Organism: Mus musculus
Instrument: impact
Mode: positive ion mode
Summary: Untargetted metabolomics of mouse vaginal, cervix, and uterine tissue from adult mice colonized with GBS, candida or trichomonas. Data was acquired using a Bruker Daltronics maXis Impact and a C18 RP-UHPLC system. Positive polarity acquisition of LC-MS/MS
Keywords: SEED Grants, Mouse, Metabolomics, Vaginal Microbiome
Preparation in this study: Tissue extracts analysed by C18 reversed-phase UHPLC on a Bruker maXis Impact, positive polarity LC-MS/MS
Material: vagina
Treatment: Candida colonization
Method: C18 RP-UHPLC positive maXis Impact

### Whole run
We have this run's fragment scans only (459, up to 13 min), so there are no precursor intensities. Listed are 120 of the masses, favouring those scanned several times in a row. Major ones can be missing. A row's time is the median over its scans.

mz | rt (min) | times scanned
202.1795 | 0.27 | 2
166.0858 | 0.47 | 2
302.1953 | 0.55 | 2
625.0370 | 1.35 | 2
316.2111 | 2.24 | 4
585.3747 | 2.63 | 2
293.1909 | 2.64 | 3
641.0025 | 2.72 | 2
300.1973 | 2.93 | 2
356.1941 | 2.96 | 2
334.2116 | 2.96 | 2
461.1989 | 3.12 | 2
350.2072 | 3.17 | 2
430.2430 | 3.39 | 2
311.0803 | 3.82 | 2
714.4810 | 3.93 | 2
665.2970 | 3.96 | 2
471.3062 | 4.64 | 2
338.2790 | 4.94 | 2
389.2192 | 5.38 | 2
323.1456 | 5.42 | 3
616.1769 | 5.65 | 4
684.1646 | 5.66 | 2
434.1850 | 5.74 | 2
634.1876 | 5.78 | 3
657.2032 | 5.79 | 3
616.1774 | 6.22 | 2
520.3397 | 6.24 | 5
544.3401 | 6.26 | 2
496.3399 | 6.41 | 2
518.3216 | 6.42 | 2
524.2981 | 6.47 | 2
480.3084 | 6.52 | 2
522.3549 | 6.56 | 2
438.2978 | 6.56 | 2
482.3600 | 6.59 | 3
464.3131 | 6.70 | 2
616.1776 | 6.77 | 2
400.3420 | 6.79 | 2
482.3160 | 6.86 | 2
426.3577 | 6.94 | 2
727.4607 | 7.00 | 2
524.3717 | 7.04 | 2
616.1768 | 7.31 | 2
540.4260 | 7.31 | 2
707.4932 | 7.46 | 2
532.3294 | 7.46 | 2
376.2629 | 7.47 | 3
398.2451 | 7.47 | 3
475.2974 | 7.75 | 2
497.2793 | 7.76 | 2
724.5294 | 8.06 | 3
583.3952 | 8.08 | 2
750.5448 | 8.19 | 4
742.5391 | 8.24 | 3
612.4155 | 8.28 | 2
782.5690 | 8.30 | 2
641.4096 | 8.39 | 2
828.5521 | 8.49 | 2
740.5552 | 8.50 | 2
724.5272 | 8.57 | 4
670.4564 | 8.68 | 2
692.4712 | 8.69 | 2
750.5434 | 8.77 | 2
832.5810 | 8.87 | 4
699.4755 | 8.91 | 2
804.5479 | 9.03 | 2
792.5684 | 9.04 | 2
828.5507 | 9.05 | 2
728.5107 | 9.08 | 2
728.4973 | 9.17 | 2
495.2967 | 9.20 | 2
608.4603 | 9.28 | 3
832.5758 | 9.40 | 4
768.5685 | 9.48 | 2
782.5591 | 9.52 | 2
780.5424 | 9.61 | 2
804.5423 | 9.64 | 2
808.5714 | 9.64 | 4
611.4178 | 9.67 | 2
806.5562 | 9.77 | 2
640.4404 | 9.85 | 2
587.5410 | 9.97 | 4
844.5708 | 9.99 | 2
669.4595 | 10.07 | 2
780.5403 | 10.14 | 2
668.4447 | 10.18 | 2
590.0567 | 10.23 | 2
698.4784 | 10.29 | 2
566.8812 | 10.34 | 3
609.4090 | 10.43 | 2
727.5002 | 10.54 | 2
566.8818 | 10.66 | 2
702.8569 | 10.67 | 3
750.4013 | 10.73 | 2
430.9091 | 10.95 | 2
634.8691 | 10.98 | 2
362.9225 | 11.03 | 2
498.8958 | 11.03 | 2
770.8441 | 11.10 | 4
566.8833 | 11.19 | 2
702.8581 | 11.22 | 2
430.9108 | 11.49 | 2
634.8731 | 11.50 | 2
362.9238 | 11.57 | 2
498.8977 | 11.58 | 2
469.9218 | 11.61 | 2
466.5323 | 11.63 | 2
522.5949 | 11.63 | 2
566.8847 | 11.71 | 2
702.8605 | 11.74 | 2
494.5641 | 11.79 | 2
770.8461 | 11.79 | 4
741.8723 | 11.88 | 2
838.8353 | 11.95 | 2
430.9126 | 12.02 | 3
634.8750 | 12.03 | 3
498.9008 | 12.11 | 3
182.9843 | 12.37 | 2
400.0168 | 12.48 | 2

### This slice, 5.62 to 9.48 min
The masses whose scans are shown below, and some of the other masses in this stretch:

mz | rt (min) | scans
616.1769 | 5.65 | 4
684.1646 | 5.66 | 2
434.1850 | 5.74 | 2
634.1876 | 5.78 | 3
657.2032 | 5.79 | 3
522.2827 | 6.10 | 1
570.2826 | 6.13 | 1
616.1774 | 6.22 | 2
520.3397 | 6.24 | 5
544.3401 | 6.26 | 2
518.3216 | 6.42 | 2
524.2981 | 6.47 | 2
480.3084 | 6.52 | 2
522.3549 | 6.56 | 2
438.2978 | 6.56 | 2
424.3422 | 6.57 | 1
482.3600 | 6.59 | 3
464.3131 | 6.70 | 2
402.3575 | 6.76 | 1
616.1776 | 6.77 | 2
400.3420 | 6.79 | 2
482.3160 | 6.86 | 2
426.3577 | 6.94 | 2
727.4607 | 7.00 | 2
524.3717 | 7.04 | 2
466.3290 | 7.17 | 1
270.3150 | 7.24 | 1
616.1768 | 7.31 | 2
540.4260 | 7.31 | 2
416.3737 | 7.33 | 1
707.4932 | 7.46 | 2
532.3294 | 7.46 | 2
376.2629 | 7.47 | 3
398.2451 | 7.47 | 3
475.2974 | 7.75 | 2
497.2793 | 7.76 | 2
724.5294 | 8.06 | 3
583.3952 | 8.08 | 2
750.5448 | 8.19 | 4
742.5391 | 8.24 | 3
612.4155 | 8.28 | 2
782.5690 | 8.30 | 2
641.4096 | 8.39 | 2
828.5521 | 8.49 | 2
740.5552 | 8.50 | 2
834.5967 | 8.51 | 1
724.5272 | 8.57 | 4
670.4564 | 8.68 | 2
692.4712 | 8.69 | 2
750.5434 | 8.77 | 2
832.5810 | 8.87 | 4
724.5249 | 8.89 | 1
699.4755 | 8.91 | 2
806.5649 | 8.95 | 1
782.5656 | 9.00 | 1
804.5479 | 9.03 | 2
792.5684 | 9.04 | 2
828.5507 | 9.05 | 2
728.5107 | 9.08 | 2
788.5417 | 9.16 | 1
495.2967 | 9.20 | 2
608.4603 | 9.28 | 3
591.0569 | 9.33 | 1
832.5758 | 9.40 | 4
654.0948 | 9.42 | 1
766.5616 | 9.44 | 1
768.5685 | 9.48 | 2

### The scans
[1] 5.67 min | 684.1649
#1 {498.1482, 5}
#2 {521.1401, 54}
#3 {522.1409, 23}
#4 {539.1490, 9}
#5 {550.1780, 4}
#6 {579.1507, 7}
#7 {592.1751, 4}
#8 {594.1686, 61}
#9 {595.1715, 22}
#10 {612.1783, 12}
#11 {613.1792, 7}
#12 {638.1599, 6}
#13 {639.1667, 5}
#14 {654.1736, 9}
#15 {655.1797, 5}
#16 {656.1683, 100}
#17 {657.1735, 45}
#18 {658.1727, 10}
Ranked ion formulas (unconfirmed): C22H38NO21S+, score 0.23.

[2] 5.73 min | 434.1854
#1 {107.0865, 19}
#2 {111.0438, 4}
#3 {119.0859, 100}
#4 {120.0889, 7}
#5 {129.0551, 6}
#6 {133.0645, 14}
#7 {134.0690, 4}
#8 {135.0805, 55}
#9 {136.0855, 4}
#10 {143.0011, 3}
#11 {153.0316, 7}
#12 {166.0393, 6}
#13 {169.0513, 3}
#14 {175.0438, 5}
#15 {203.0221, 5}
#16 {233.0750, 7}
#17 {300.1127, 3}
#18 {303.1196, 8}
By mass alone: 129.0551 C6H9O3+, 119.0859 C9H11+, 107.0865 C8H11+.

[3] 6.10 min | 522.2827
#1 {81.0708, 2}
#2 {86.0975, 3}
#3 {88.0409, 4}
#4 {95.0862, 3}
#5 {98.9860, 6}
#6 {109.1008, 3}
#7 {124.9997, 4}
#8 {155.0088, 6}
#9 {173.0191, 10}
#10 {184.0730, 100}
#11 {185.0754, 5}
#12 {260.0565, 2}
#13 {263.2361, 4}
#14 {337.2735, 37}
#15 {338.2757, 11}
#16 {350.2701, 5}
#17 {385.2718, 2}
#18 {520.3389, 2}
Tentatively the lipid LPS 18:2 (C24H44NO9P, [M+H]+).
Assigned peaks:
m/z 124.9997 C2H6O4P+
m/z 184.0730 C5H15NO4P+
m/z 337.2735 C21H37O3+ loss of C3H8NO6P
m/z 350.2701 C21H36NO3+ loss of C3H9O6P

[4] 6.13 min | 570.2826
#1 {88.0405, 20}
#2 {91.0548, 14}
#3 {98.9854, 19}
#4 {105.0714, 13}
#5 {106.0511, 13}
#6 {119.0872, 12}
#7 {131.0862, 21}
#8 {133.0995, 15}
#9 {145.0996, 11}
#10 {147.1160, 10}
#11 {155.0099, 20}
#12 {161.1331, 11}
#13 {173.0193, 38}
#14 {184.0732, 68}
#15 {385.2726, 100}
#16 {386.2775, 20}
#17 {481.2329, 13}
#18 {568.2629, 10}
Tentative composition C28H45NO9P+. This scan alone may not settle the call.

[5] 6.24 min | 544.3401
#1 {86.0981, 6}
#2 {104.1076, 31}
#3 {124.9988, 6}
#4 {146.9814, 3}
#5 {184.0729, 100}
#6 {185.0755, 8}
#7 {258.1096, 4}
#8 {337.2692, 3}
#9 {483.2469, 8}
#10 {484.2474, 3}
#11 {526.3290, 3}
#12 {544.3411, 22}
Probably LPC 20:4, C28H50NO7P, as [M+H]+.
Assigned peaks:
m/z 104.1076 C5H14NO+
m/z 184.0729 C5H15NO4P+
m/z 544.3411 C28H51NO7P+ (precursor)

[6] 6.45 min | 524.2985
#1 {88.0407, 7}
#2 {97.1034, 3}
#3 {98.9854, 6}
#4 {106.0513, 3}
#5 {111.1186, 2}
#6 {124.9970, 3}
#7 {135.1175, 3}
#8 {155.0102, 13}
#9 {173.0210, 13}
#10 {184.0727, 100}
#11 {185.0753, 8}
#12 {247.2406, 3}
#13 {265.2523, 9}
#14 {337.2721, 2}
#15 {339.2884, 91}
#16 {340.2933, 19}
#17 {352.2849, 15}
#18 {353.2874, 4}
Tentatively the lipid LPS 18:1 (C24H46NO9P, [M+H]+).
Assigned peaks:
m/z 155.0102 C3H8O5P+
m/z 173.0210 C3H10O6P+
m/z 184.0727 C5H15NO4P+
m/z 265.2523 C18H33O+
m/z 339.2884 C21H39O3+ loss of C3H8NO6P
m/z 352.2849 C21H38NO3+ loss of C3H9O6P

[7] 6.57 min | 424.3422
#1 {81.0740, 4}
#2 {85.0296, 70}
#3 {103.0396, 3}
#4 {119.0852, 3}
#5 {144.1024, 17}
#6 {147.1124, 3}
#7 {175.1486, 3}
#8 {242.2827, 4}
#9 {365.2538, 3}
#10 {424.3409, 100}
Ion formula C25H46NO4+; adduct and structure open. This scan alone may not settle the call.

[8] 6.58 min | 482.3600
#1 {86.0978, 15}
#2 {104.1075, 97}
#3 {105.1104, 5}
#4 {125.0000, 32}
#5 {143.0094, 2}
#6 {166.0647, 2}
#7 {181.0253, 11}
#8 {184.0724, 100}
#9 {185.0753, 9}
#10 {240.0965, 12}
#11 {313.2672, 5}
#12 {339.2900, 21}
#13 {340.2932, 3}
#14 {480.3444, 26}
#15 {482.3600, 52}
Probably LPC O-16:0, C24H52NO6P, as [M+H]+.
Assigned peaks:
m/z 104.1075 C5H14NO+
m/z 125.0000 C2H6O4P+
m/z 181.0253 C5H10O5P+
m/z 339.2900 C21H39O3+
m/z 482.3600 C24H53NO6P+ (precursor)

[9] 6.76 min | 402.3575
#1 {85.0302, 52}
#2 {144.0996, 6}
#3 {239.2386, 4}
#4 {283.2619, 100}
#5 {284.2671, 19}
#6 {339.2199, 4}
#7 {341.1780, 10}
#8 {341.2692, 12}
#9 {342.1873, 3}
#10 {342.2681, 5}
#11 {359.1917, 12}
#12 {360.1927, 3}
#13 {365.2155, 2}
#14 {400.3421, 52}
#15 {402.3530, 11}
Ion formula C23H48NO4+; adduct and structure open. This scan alone may not settle the call.

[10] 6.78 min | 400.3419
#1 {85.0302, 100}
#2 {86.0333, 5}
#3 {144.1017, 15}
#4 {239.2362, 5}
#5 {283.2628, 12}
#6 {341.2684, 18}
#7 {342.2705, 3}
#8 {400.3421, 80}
Ion formula C23H46NO4+; adduct and structure open. This scan alone may not settle the call.

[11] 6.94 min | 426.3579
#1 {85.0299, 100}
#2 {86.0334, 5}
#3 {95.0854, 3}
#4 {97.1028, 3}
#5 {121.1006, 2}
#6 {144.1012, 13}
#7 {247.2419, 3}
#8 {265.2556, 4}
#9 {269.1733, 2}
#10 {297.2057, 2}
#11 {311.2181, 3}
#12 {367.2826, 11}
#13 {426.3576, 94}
Ion formula C25H48NO4+; adduct and structure open. This scan alone may not settle the call.

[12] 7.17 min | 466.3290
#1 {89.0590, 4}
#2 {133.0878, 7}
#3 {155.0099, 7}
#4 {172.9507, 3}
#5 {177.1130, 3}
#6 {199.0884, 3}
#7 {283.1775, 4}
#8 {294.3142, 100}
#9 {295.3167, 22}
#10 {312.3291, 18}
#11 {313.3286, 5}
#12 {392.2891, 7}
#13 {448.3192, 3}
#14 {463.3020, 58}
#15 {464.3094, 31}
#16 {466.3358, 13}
Ion formula C23H49NO6P+; adduct and structure open. This scan alone may not settle the call.

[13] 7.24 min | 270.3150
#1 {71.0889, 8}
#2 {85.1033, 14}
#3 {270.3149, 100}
Ion formula C18H40N+; adduct and structure open. This scan alone may not settle the call.

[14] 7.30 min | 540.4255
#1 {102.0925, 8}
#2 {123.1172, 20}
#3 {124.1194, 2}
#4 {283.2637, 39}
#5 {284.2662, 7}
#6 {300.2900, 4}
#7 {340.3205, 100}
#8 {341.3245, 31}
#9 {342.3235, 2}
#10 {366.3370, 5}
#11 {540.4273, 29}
C31H58NO6+; most likely C31H57NO6 as [M+H]+. No structure assigned. Class: Fatty Acyls.
Ranked candidates for C31H57NO6 [M+H]+:
CCCCCCCCCCCCCCCC(=O)OCCN1C(C)(C)CC(OC(=O)CCC(=O)O)CC1(C)C (in silico), p=23%
something else, p=77%
Assigned peaks:
m/z 102.0925 C5H12NO+
m/z 123.1172 C9H15+
m/z 283.2637 C18H35O2+
m/z 340.3205 C21H42NO2+
m/z 366.3370 C23H44NO2+ loss of C8H14O4
m/z 540.4273 C31H58NO6+ (precursor)

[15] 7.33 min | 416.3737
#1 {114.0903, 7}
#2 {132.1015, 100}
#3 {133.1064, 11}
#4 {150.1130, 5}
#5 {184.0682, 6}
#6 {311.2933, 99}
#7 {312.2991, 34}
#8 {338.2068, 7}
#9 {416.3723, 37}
Tentatively CCCCCCCCCCCCCCCCCC(=O)OCCN(CCO)CCO or a related isomer (C24H49NO4, [M+H]+). Class: Fatty Acyls.
Assigned peaks:
m/z 132.1015 C6H14NO2+
m/z 150.1130 C6H16NO3+
m/z 311.2933 C20H39O2+ loss of C4H11NO2
m/z 416.3723 C24H50NO4+ (precursor)

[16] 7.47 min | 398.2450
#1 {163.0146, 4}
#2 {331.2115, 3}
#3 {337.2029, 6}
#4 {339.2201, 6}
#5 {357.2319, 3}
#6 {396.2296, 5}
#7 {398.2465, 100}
Ion formula C26H33NNaO+; adduct and structure open. Another ion of the same compound would help confirm this.

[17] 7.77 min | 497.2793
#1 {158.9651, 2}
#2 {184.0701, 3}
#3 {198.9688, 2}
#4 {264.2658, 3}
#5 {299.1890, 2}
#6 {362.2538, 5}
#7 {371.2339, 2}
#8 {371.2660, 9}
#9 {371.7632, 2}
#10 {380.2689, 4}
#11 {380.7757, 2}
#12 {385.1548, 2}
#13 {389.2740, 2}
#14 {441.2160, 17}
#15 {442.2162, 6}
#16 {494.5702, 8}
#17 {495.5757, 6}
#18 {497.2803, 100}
[M+H]+ of C24H40N4O5S; best candidate, uncertain: Cc1c(C)c(S(=O)(=O)NC(N)=NCCCC(N)C(=O)OC(C)(C)C)c(C)c2c1OC(C)(C)CC2. This scan alone may not settle the call.
Ranked candidates for C24H40N4O5S [M+H]+:
Cc1c(C)c(S(=O)(=O)NC(N)=NCCCC(N)C(=O)OC(C)(C)C)c(C)c2c1OC(C)(C)CC2, p=53%
something else, p=47%
Assigned peaks:
m/z 371.2660 C18H35N4O4+ loss of C6H6OS
m/z 385.1548 C16H25N4O5S+ loss of C8H16
m/z 441.2160 C20H33N4O5S+ loss of C4H8
m/z 497.2803 C24H41N4O5S+ (precursor)

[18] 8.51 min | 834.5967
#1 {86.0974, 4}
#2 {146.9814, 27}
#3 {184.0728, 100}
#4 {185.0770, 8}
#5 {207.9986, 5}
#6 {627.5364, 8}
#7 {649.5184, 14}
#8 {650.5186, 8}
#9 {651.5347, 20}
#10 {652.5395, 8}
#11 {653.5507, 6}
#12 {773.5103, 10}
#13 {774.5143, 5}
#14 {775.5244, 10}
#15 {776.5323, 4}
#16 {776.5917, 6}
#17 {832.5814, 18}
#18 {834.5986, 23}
C48H85NO8P+; most likely C48H84NO8P as [M+H]+. No structure assigned. Class: Glycerophospholipids. This scan alone may not settle the call.
Assigned peaks:
m/z 86.0974 C5H12N+
m/z 184.0728 C5H15NO4P+
m/z 627.5364 C41H71O4+
m/z 650.5186 C42H68NO4+
m/z 775.5244 C45H76O8P+ loss of C3H9N
m/z 834.5986 C48H85NO8P+ (precursor)

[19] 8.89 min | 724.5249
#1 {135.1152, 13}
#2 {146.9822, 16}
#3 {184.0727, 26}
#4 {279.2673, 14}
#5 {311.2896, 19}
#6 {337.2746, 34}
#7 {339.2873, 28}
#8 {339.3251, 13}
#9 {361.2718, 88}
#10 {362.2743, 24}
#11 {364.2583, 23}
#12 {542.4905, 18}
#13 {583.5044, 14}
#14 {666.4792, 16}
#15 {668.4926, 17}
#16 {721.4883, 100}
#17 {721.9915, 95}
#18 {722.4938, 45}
Ion formula C41H75NO7P+; adduct and structure open. This scan alone may not settle the call. Some main peaks are unassigned, so the spectrum may be mixed.

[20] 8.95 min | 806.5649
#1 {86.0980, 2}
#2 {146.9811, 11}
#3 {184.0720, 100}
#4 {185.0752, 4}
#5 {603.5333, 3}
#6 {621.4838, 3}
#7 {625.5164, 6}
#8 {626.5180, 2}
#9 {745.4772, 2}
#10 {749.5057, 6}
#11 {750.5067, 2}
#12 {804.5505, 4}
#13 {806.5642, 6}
Ion formula C46H81NO8P+; adduct and structure open. This scan alone may not settle the call.

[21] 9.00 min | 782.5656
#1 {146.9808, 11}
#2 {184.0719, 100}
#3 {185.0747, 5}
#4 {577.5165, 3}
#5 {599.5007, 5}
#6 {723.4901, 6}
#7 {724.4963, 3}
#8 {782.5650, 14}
Tentative composition C42H82NNaO8P+. Class: Glycerophospholipids.

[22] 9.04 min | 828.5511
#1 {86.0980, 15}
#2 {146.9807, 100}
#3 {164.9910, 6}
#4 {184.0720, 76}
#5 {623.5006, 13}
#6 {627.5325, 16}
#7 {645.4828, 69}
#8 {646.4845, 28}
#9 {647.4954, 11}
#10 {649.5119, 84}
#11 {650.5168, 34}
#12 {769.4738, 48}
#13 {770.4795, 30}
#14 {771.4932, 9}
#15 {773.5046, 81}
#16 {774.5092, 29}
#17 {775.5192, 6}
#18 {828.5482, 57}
Tentative composition C46H80NNaO8P+.
Assigned peaks:
m/z 771.4932 C43H73NaO8P+ loss of C3H7N
m/z 828.5482 C46H80NNaO8P+ (precursor)

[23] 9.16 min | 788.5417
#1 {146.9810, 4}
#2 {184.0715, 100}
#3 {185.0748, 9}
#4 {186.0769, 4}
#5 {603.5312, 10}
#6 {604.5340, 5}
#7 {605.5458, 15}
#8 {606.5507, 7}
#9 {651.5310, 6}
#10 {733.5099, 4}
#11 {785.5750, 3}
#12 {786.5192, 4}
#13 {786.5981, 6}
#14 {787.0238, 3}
Ion formula C42H79NO10P+; adduct and structure open.

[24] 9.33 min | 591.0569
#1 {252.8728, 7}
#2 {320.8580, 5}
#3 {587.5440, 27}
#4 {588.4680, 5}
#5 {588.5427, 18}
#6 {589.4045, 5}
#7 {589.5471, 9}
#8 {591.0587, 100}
Likely inorganic or metal-containing ion.

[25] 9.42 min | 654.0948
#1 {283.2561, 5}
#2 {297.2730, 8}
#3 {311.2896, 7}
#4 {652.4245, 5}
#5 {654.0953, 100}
Likely inorganic or metal-containing ion. This scan alone may not settle the call.

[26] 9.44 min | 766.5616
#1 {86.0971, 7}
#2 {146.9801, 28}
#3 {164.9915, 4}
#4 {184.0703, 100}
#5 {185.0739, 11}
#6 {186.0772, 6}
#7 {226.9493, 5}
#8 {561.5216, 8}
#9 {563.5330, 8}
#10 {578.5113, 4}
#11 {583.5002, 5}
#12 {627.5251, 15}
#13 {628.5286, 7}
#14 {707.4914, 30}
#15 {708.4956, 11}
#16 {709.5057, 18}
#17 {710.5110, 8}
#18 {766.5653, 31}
Tentative composition C40H81NO10P+. This scan alone may not settle the call.

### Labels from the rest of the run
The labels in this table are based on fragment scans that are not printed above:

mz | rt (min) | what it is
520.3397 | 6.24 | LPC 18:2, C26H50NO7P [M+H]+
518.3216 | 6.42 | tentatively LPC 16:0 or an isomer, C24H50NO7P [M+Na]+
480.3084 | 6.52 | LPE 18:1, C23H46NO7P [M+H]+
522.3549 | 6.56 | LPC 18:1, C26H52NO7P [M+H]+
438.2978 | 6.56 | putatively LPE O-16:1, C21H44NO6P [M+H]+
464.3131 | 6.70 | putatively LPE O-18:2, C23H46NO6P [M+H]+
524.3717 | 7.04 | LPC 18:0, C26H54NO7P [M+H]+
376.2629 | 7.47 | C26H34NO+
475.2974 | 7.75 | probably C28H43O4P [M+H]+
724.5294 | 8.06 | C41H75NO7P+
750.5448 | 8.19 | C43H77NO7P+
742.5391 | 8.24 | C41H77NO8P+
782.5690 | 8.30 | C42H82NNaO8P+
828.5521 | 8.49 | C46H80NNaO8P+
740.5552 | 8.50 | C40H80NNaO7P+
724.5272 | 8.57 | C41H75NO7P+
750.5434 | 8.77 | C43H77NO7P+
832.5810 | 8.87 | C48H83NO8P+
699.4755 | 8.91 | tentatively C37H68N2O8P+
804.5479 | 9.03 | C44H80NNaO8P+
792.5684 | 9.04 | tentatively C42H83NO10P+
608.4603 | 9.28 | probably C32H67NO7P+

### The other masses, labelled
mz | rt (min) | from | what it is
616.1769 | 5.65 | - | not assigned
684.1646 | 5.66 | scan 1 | not assigned
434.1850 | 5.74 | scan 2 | not assigned
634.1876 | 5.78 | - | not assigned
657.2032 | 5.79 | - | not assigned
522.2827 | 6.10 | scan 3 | tentatively LPS 18:2, C24H44NO9P [M+H]+
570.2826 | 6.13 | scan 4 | tentatively C28H45NO9P+
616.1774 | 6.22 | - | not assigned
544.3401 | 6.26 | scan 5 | likely LPC 20:4, C28H50NO7P [M+H]+
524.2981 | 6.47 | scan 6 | tentatively LPS 18:1, C24H46NO9P [M+H]+
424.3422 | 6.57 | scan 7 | probably C25H46NO4+
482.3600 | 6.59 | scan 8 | likely LPC O-16:0, C24H52NO6P [M+H]+
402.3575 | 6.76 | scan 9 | probably C23H48NO4+
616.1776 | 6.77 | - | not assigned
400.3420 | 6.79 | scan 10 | probably C23H46NO4+
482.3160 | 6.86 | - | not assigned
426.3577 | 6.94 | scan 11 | probably C25H48NO4+
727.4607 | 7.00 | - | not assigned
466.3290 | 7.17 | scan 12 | probably C23H49NO6P+
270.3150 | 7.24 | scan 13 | probably C18H40N+
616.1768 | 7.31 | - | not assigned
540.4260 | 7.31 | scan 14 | probably C31H57NO6 [M+H]+
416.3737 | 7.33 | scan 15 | tentatively CCCCCCCCCCCCCCCCCC(=O)OCCN(CCO)CCO or an isomer, C24H49NO4 [M+H]+, usually a lab contaminant
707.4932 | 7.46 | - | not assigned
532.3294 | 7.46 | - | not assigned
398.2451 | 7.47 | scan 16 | probably C26H33NNaO+
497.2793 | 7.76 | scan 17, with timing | tentatively Cc1c(C)c(S(=O)(=O)NC(N)=NCCCC(N)C(=O)OC(C)(C)C)c(C)c2c1OC(C)(C)CC2, C24H40N4O5S [M+H]+, though it may just be [M+Na]+ of the molecule that gives 475.2974 (C28H43O4P)
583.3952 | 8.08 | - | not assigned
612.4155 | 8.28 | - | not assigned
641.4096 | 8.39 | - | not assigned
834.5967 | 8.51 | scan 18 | probably C48H84NO8P [M+H]+
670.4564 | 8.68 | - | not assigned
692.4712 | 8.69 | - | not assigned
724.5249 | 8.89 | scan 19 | probably C41H75NO7P+ (the spectrum may be mixed)
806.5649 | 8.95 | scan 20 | probably C46H81NO8P+
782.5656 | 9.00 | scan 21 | tentatively C42H82NNaO8P+
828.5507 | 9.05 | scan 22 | tentatively C46H80NNaO8P+
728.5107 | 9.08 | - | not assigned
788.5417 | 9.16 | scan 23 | probably C42H79NO10P+
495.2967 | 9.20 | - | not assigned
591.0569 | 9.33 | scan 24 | probably an inorganic or metal-containing ion
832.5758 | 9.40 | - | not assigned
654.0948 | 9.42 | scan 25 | probably an inorganic or metal-containing ion
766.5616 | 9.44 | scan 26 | tentatively C40H81NO10P+
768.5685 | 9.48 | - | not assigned